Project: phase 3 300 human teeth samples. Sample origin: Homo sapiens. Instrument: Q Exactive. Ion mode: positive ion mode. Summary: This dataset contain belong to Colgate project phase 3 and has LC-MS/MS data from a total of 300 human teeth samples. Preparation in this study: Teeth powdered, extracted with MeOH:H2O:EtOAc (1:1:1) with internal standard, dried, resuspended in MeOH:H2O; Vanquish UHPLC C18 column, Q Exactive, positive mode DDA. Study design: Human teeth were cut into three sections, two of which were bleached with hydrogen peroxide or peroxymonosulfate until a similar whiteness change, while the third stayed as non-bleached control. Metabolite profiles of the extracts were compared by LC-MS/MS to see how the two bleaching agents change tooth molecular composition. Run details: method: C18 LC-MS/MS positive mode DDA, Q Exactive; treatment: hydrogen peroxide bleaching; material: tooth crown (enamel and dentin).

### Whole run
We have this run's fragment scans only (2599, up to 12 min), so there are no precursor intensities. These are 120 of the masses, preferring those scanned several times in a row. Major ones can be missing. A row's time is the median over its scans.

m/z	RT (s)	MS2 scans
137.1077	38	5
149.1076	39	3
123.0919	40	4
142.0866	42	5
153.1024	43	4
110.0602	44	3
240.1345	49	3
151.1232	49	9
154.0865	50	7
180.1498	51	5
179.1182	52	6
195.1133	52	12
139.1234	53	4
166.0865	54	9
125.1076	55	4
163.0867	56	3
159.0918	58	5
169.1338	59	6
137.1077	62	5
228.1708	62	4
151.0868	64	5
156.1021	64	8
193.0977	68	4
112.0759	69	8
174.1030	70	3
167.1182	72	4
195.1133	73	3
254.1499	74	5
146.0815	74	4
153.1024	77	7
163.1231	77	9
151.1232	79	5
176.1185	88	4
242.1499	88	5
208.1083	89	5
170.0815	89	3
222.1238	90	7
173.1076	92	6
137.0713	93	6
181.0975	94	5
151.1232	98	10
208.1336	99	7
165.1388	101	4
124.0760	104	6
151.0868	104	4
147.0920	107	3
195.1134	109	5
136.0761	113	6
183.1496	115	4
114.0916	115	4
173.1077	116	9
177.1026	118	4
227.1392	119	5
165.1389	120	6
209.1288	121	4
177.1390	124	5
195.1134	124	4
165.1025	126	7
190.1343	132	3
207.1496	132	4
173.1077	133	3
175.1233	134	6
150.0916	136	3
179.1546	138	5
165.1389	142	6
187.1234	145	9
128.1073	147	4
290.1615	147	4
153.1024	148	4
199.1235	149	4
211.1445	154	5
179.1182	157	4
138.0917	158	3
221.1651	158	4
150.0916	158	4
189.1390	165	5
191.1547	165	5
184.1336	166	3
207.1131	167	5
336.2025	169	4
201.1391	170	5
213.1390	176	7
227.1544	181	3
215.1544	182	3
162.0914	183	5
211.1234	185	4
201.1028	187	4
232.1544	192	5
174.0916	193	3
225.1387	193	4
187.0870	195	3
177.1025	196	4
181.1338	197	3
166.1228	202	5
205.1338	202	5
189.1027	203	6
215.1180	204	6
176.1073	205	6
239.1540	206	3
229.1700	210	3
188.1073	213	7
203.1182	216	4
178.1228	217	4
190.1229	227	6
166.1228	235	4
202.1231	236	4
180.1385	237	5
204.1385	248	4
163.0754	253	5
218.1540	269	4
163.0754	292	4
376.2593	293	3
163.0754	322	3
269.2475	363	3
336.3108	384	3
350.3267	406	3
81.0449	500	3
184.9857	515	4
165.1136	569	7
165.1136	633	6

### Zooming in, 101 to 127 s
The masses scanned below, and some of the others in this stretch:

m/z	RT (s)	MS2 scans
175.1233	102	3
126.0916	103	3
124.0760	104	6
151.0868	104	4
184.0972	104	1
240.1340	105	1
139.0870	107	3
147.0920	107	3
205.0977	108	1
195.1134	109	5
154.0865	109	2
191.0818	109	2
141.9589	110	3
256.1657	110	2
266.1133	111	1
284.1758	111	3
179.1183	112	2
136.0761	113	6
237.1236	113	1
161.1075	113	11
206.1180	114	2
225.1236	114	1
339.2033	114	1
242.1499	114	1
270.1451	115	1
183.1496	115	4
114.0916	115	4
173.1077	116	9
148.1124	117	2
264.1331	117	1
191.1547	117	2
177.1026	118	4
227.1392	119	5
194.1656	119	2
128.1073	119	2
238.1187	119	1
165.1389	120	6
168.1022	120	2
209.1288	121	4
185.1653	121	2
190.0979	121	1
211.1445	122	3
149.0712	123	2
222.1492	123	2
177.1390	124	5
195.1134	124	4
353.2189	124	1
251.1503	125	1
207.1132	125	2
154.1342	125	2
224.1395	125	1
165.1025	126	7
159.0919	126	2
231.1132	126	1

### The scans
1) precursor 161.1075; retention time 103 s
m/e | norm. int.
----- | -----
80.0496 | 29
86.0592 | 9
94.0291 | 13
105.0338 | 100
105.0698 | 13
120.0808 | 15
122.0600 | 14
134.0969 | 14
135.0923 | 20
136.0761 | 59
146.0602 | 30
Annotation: Best ion formula, uncertain: C10H13N2+. Some main peaks are unassigned, so the spectrum may be mixed.

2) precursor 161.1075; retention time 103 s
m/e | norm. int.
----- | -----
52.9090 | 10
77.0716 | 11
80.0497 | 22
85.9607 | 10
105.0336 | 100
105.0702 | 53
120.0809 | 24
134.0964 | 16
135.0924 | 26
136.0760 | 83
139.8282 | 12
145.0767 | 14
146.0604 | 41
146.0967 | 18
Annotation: Best ion formula, uncertain: C10H13N2+. Some main peaks are unassigned, so the spectrum may be mixed.

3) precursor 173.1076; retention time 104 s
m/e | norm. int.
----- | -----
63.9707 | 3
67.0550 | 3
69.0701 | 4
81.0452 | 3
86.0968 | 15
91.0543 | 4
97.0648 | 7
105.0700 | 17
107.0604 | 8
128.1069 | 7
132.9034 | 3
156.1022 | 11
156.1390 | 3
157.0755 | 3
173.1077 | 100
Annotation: Best ion formula, uncertain: C11H13N2+.

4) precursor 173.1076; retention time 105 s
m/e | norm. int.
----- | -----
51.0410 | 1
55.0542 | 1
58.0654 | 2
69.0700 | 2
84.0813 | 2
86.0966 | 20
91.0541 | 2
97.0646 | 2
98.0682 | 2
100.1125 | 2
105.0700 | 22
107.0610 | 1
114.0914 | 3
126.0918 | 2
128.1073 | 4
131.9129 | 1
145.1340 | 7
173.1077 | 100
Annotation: Best ion formula, uncertain: C11H13N2+.

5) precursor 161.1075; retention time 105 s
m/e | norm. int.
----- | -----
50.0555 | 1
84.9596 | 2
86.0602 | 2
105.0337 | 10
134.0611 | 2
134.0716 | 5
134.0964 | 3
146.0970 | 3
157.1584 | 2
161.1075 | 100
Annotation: Best ion formula, uncertain: C10H13N2+. A better scan would help confirm this.

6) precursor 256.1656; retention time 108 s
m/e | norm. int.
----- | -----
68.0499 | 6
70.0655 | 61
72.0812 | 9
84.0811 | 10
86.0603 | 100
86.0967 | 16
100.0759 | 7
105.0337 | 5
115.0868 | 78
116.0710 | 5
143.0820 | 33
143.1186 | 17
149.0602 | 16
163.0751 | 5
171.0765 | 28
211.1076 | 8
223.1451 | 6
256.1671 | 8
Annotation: Best ion formula, uncertain: C12H22N3O3+. Likely class: Carboxylic acids and derivatives.
Peaks:
68.0499 C4H6N+
70.0655 C4H8N+
72.0812 C4H10N+
84.0811 C5H10N+
86.0603 C4H8NO+
86.0967 C5H12N+
100.0759 C5H10NO+
105.0337 C7H5O+
115.0868 C5H11N2O+
116.0710 C5H10NO2+
143.0820 C6H11N2O2+
143.1186 C7H15N2O+
149.0602 C9H9O2+
163.0751 C10H11O2+
171.0765 C7H11N2O3+ (loss of C5H11N)
211.1076 C10H15N2O3+ (loss of C2H7N)
256.1671 C12H22N3O3+ (precursor)

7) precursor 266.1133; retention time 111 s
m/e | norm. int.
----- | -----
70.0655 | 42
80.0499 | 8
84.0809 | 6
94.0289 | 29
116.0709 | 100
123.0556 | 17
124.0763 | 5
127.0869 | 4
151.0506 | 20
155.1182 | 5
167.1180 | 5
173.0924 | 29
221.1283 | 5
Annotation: C12H16N3O4+; most likely C12H15N3O4 as [M+H]+. No structure assigned. Likely class: Carboxylic acids and derivatives.
Peaks:
70.0655 C4H8N+
80.0499 C5H6N+
84.0809 C5H10N+
94.0289 C5H4NO+
116.0709 C5H10NO2+
123.0556 C6H7N2O+
124.0763 C7H10NO+
127.0869 C6H11N2O+
151.0506 C7H7N2O2+
167.1180 C9H15N2O+ (loss of C3HNO3)
173.0924 C7H13N2O3+ (loss of C5H3NO)
Possible structures for C12H15N3O4 [M+H]+ (probability):
O=C(NCC(=O)N1CCCC1C(=O)O)c1ccc[nH]1 (in silico), p=0.21
not listed, p=0.79

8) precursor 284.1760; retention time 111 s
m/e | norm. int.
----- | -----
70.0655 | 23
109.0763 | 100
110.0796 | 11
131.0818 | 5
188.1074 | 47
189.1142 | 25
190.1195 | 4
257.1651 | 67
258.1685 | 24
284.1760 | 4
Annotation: The ion is C17H22N3O+.
Peaks:
70.0655 C4H8N+
109.0763 C6H9N2+
188.1074 C12H14NO+ (loss of C5H8N2)
257.1651 C16H21N2O+ (loss of HCN)
284.1760 C17H22N3O+ (precursor)

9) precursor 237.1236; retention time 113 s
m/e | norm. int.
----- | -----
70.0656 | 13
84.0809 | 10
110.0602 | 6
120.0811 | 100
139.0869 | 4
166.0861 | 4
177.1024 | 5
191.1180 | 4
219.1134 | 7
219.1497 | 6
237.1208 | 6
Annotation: C12H17N2O3+; most likely C12H16N2O3 as [M+H]+. No structure assigned. Likely class: Carboxylic acids and derivatives.
Peaks:
70.0656 C4H8N+
84.0809 C5H10N+
110.0602 C6H8NO+
120.0811 C8H10N+
139.0869 C7H11N2O+ (loss of C5H6O2)
166.0861 C9H12NO2+ (loss of C3H5NO)
177.1024 C10H13N2O+ (loss of C2H4O2)
191.1180 C11H15N2O+ (loss of CH2O2)
219.1134 C12H15N2O2+ (loss of H2O)
Possible structures for C12H16N2O3 [M+H]+ (probability):
Ala-phe, CC(N)C(=O)NC(Cc1ccccc1)C(=O)O, p=0.17
not listed, p=0.83

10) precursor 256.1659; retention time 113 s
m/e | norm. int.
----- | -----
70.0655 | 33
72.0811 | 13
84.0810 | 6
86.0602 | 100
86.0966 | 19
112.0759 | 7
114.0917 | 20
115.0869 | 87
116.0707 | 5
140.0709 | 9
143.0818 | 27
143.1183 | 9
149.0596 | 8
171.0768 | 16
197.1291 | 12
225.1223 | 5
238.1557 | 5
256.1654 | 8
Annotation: Best ion formula, uncertain: C12H22N3O3+. Likely class: Carboxylic acids and derivatives.
Peaks:
70.0655 C4H8N+
72.0811 C4H10N+
84.0810 C5H10N+
86.0602 C4H8NO+
86.0966 C5H12N+
112.0759 C6H10NO+
114.0917 C6H12NO+
115.0869 C5H11N2O+
116.0707 C5H10NO2+
140.0709 C7H10NO2+
143.0818 C6H11N2O2+
143.1183 C7H15N2O+
149.0596 C9H9O2+
171.0768 C7H11N2O3+ (loss of C5H11N)
197.1291 C10H17N2O2+ (loss of C2H5NO)
238.1557 C12H20N3O2+ (loss of H2O)
256.1654 C12H22N3O3+ (precursor)

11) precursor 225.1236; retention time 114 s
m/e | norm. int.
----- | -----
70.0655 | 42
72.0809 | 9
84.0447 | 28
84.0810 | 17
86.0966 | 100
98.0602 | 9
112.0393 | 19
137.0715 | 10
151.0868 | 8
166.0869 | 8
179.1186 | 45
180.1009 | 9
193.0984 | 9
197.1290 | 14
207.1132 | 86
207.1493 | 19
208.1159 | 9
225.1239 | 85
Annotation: The ion is C11H17N2O3+.
Peaks:
70.0655 C4H8N+
72.0809 C4H10N+
84.0447 C4H6NO+
84.0810 C5H10N+
86.0966 C5H12N+
98.0602 C5H8NO+
112.0393 C5H6NO2+
137.0715 C7H9N2O+ (loss of C4H8O2)
151.0868 C8H11N2O+ (loss of C3H6O2)
166.0869 C9H12NO2+ (loss of C2H5NO)
179.1186 C10H15N2O+ (loss of CH2O2)
193.0984 C10H13N2O2+ (loss of CH4O)
197.1290 C10H17N2O2+ (loss of CO)
207.1132 C11H15N2O2+ (loss of H2O)
225.1239 C11H17N2O3+ (precursor)

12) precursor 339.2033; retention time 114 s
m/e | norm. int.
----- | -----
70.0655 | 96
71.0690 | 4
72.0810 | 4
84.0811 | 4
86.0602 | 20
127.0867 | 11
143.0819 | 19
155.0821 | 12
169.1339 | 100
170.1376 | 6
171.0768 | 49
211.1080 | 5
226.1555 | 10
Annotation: C16H27N4O4+; most likely C16H26N4O4 as [M+H]+. No structure assigned. Likely class: Carboxylic acids and derivatives.
Peaks:
70.0655 C4H8N+
72.0810 C4H10N+
84.0811 C5H10N+
86.0602 C4H8NO+
127.0867 C6H11N2O+
143.0819 C6H11N2O2+
155.0821 C7H11N2O2+
169.1339 C9H17N2O+
171.0768 C7H11N2O3+
211.1080 C10H15N2O3+
226.1555 C11H20N3O2+

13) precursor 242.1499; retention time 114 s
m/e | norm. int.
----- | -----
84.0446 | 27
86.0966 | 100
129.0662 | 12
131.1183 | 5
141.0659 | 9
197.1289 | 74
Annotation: Tentatively CC(C)CC1NC(=O)C(CCC(N)=O)NC1=O or a related isomer (C11H19N3O3, [M+H]+). Likely class: Carboxylic acids and derivatives.
Peaks:
84.0446 C4H6NO+
86.0966 C5H12N+
129.0662 C5H9N2O2+
131.1183 C6H15N2O+
141.0659 C6H9N2O2+
197.1289 C10H17N2O2+ (loss of CH3NO)

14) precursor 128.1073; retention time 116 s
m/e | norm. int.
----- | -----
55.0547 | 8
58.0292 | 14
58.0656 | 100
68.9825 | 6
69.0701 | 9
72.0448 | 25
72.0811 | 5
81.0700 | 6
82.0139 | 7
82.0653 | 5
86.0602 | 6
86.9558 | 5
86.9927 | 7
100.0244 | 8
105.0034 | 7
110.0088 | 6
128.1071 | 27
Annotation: The ion is C7H14NO+.
Peaks:
55.0547 C4H7+ (loss of C3H7NO)
58.0292 C2H4NO+ (loss of C5H10)
58.0656 C3H8N+ (loss of C4H6O)
69.0701 C5H9+ (loss of C2H5NO)
72.0448 C3H6NO+ (loss of C4H8)
72.0811 C4H10N+ (loss of C3H4O)
81.0700 C6H9+ (loss of CH5NO)
82.0653 C5H8N+ (loss of C2H6O)
86.0602 C4H8NO+ (loss of C3H6)
128.1071 C7H14NO+ (precursor)

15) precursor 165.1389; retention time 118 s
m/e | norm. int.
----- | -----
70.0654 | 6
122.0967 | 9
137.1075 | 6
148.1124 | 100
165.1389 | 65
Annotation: The ion is C10H17N2+.
Peaks:
70.0654 C4H8N+ (loss of C6H9N)
122.0967 C8H12N+ (loss of C2H5N)
137.1075 C8H13N2+ (loss of C2H4)
148.1124 C10H14N+ (loss of NH3)
165.1389 C10H17N2+ (precursor)

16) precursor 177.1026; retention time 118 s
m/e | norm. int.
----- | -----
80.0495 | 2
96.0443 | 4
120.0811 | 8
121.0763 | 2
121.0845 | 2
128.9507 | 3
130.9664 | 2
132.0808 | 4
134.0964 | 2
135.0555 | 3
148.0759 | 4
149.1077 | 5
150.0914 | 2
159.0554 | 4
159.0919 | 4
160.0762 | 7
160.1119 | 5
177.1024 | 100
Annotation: The ion is C10H13N2O+.
Peaks:
80.0495 C5H6N+ (loss of C5H7NO)
96.0443 C5H6NO+ (loss of C5H7N)
120.0811 C8H10N+ (loss of C2H3NO)
121.0763 C7H9N2+ (loss of C3H4O)
132.0808 C9H10N+ (loss of CH3NO)
134.0964 C9H12N+ (loss of HNCO)
135.0555 C7H7N2O+ (loss of C3H6)
148.0759 C9H10NO+ (loss of CH3N)
149.1077 C9H13N2+ (loss of CO)
150.0914 C9H12NO+ (loss of HCN)
159.0919 C10H11N2+ (loss of H2O)
160.0762 C10H10NO+ (loss of NH3)
177.1024 C10H13N2O+ (precursor)

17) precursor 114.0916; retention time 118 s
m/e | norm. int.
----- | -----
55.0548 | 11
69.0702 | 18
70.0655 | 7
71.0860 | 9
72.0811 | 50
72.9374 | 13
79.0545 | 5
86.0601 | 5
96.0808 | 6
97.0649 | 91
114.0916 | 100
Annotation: C6H12NO+; most likely C6H11NO as [M+H]+. No structure assigned.
Peaks:
55.0548 C4H7+ (loss of C2H5NO)
69.0702 C5H9+ (loss of CH3NO)
70.0655 C4H8N+ (loss of C2H4O)
71.0860 C5H11+ (loss of HNCO)
72.0811 C4H10N+ (loss of C2H2O)
79.0545 C6H7+ (loss of H2O + NH3)
86.0601 C4H8NO+ (loss of C2H4)
96.0808 C6H10N+ (loss of H2O)
97.0649 C6H9O+ (loss of NH3)
114.0916 C6H12NO+ (precursor)

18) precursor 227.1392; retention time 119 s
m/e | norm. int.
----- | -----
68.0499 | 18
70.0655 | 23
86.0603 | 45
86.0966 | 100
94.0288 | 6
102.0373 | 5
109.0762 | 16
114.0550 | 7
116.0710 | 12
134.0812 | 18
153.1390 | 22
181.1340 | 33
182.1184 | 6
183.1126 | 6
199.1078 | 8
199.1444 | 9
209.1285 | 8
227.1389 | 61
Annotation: C11H19N2O3+; most likely C11H18N2O3 as [M+H]+. No structure assigned. Likely class: Carboxylic acids and derivatives.
Peaks:
68.0499 C4H6N+
70.0655 C4H8N+
86.0603 C4H8NO+
86.0966 C5H12N+
94.0288 C5H4NO+
109.0762 C6H9N2+
114.0550 C5H8NO2+
116.0710 C5H10NO2+
134.0812 C5H12NO3+ (loss of C6H7N)
153.1390 C9H17N2+ (loss of C2H2O3)
181.1340 C10H17N2O+ (loss of CH2O2)
182.1184 C10H16NO2+ (loss of CH3NO)
183.1126 C9H15N2O2+ (loss of C2H4O)
199.1078 C9H15N2O3+ (loss of C2H4)
199.1444 C10H19N2O2+ (loss of CO)
209.1285 C11H17N2O2+ (loss of H2O)
227.1389 C11H19N2O3+ (precursor)
Possible structures for C11H18N2O3 [M+H]+ (probability):
CC(C)CC1NC(=O)C2C(O)CCN2C1=O, p=0.18
CC(C)CC1N=C(O)C2CCC(O)N2C1=O, p=0.08
CCC(C)C1NC(=O)C2C(O)CCN2C1=O, p=0.07
not listed, p=0.67

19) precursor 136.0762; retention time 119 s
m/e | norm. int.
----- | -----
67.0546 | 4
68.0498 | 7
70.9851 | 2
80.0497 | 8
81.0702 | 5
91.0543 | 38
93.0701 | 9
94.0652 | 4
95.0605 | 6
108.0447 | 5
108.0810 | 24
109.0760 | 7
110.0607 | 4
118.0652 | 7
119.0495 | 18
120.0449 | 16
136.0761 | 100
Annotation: The ion is C8H10NO+.
Peaks:
67.0546 C5H7+ (loss of C3H3NO)
68.0498 C4H6N+ (loss of C4H4O)
80.0497 C5H6N+ (loss of C3H4O)
81.0702 C6H9+ (loss of C2HNO)
91.0543 C7H7+ (loss of CH3NO)
93.0701 C7H9+ (loss of HNCO)
94.0652 C6H8N+ (loss of C2H2O)
108.0447 C6H6NO+ (loss of C2H4)
108.0810 C7H10N+ (loss of CO)
110.0607 C6H8NO+ (loss of C2H2)
118.0652 C8H8N+ (loss of H2O)
119.0495 C8H7O+ (loss of NH3)
120.0449 C7H6NO+ (loss of CH4)
136.0761 C8H10NO+ (precursor)

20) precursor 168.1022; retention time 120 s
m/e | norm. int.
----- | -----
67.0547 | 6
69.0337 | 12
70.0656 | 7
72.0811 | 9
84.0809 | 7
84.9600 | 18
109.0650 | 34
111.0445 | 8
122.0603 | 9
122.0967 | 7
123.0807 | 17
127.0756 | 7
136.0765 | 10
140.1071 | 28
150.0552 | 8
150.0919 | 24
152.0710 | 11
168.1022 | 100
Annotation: The ion is C9H14NO2+.
Peaks:
67.0547 C5H7+
69.0337 C4H5O+ (loss of C5H9NO)
70.0656 C4H8N+ (loss of C5H6O2)
72.0811 C4H10N+ (loss of C5H4O2)
84.0809 C5H10N+ (loss of C4H4O2)
109.0650 C7H9O+ (loss of C2H5NO)
111.0445 C6H7O2+ (loss of C3H7N)
122.0603 C7H8NO+ (loss of C2H6O)
122.0967 C8H12N+ (loss of CH2O2)
123.0807 C8H11O+ (loss of CH3NO)
127.0756 C7H11O2+ (loss of C2H3N)
136.0765 C8H10NO+ (loss of CH4O)
140.1071 C8H14NO+ (loss of CO)
150.0919 C9H12NO+ (loss of H2O)
152.0710 C8H10NO2+ (loss of CH4)
168.1022 C9H14NO2+ (precursor)

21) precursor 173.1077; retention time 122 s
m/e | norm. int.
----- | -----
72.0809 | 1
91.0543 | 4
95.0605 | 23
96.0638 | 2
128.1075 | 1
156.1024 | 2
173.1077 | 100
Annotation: The ion is C11H13N2+.
Peaks:
91.0543 C7H7+ (loss of C4H6N2)
95.0605 C5H7N2+ (loss of C6H6)
173.1077 C11H13N2+ (precursor)

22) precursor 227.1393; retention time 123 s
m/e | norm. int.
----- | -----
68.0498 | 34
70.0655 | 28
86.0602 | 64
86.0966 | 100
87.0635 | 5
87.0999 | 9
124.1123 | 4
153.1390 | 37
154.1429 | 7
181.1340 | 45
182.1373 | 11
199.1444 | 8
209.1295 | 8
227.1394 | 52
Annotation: C11H19N2O3+; most likely C11H18N2O3 as [M+H]+. No structure assigned.
Peaks:
68.0498 C4H6N+
70.0655 C4H8N+
86.0602 C4H8NO+
86.0966 C5H12N+
124.1123 C8H14N+
153.1390 C9H17N2+ (loss of C2H2O3)
181.1340 C10H17N2O+ (loss of CH2O2)
199.1444 C10H19N2O2+ (loss of CO)
209.1295 C11H17N2O2+ (loss of H2O)
227.1394 C11H19N2O3+ (precursor)
Possible structures for C11H18N2O3 [M+H]+ (probability):
CC(C)CC1NC(=O)C2C(O)CCN2C1=O, p=0.27
cyclo(L-Leu-L-4-Hyp), CC(C)CC1NC(=O)C2CC(O)CN2C1=O, p=0.12
cyclo(2-Hydroxy-Pro-Leu), CC(C)CC1NC(=O)C2(O)CCCN2C1=O, p=0.09
CCC(C)C1NC(=O)C2C(O)CCN2C1=O, p=0.06
CC(C)CC1N=C(O)C2CCC(O)N2C1=O, p=0.06
not listed, p=0.40

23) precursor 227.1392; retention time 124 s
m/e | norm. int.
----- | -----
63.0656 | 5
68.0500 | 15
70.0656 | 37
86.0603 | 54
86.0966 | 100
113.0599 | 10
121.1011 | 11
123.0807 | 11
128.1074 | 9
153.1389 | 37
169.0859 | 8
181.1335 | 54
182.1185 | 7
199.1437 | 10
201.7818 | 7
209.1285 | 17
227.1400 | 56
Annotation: C11H19N2O3+; most likely C11H18N2O3 as [M+H]+. No structure assigned. Likely class: Carboxylic acids and derivatives.
Peaks:
68.0500 C4H6N+
70.0656 C4H8N+
86.0603 C4H8NO+
86.0966 C5H12N+
113.0599 C6H9O2+
121.1011 C9H13+
123.0807 C8H11O+
128.1074 C7H14NO+ (loss of C4H5NO2)
153.1389 C9H17N2+ (loss of C2H2O3)
169.0859 C9H13O3+ (loss of C2H6N2)
181.1335 C10H17N2O+ (loss of CH2O2)
182.1185 C10H16NO2+ (loss of CH3NO)
199.1437 C10H19N2O2+ (loss of CO)
209.1285 C11H17N2O2+ (loss of H2O)
227.1400 C11H19N2O3+ (precursor)
Possible structures for C11H18N2O3 [M+H]+ (probability):
CC(C)CC1NC(=O)C2C(O)CCN2C1=O, p=0.27
cyclo(L-Leu-L-4-Hyp), CC(C)CC1NC(=O)C2CC(O)CN2C1=O, p=0.12
cyclo(2-Hydroxy-Pro-Leu), CC(C)CC1NC(=O)C2(O)CCCN2C1=O, p=0.09
CCC(C)C1NC(=O)C2C(O)CCN2C1=O, p=0.06
CC(C)CC1N=C(O)C2CCC(O)N2C1=O, p=0.06
not listed, p=0.40

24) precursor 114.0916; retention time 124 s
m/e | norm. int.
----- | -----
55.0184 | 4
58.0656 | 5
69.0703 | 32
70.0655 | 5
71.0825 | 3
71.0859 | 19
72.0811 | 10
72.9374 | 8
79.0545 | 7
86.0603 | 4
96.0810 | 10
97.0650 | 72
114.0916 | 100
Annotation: The ion is C6H12NO+.
Peaks:
55.0184 C3H3O+ (loss of C3H9N)
58.0656 C3H8N+ (loss of C3H4O)
69.0703 C5H9+ (loss of CH3NO)
70.0655 C4H8N+ (loss of C2H4O)
71.0859 C5H11+ (loss of HNCO)
72.0811 C4H10N+ (loss of C2H2O)
79.0545 C6H7+ (loss of H2O + NH3)
86.0603 C4H8NO+ (loss of C2H4)
96.0810 C6H10N+ (loss of H2O)
97.0650 C6H9O+ (loss of NH3)
114.0916 C6H12NO+ (precursor)

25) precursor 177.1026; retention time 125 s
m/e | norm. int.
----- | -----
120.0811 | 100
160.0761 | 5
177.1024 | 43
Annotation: The ion is C10H13N2O+.
Peaks:
120.0811 C8H10N+ (loss of C2H3NO)
160.0761 C10H10NO+ (loss of NH3)
177.1024 C10H13N2O+ (precursor)

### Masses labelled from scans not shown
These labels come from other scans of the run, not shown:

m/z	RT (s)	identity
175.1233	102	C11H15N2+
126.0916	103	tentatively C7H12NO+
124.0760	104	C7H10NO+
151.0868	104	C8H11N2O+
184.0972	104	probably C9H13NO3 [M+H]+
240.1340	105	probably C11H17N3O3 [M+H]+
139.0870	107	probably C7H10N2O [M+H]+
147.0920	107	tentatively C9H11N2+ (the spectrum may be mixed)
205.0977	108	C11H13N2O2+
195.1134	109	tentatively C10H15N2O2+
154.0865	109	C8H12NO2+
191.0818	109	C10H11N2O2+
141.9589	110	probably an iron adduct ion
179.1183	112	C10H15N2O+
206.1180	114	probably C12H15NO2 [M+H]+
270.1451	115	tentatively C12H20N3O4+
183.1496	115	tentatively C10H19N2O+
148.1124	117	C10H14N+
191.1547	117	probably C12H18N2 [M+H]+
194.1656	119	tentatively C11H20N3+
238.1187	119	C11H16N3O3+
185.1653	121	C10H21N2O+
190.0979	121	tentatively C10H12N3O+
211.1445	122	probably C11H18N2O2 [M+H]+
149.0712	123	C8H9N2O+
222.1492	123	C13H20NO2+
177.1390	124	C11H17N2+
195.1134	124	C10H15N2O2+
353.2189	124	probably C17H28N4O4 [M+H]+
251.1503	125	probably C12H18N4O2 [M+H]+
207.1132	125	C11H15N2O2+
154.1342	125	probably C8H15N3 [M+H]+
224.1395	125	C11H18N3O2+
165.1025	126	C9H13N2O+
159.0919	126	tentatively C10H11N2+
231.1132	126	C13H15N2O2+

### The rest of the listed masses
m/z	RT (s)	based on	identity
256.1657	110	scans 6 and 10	tentatively C12H22N3O3+
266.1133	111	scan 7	probably C12H15N3O4 [M+H]+
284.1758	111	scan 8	C17H22N3O+
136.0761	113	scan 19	C8H10NO+
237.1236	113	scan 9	probably C12H16N2O3 [M+H]+
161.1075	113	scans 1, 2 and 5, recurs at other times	tentatively C10H13N2+ (the spectrum may be mixed) (perhaps background, or a peak's tail)
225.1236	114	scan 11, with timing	probably [M+H-NH3]+ of the molecule that gives 242.1499 (tentatively CC(C)CC1NC(=O)C(CCC(N)=O)NC1=O or an isomer)
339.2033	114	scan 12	probably C16H26N4O4 [M+H]+
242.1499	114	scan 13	tentatively CC(C)CC1NC(=O)C(CCC(N)=O)NC1=O or an isomer, C11H19N3O3 [M+H]+
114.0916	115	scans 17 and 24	probably C6H11NO [M+H]+
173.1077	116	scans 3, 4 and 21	tentatively C11H13N2+
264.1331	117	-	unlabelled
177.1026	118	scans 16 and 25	C10H13N2O+
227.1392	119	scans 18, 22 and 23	probably C11H18N2O3 [M+H]+
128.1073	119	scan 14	C7H14NO+
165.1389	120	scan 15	C10H17N2+
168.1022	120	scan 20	C9H14NO2+
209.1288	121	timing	probably [M+H-H2O]+ of the molecule that gives 227.1392 (C11H18N2O3)

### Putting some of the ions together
- At 114 s, 2 masses probably come from one molecule, tentatively CC(C)CC1NC(=O)C(CCC(N)=O)NC1=O or an isomer (C11H19N3O3): 242.1499 [M+H]+ and 225.1236 [M+H-NH3]+.
- At 119 s, 2 masses probably come from one molecule, C11H18N2O3: 227.1392 [M+H]+ and 209.1288 [M+H-H2O]+.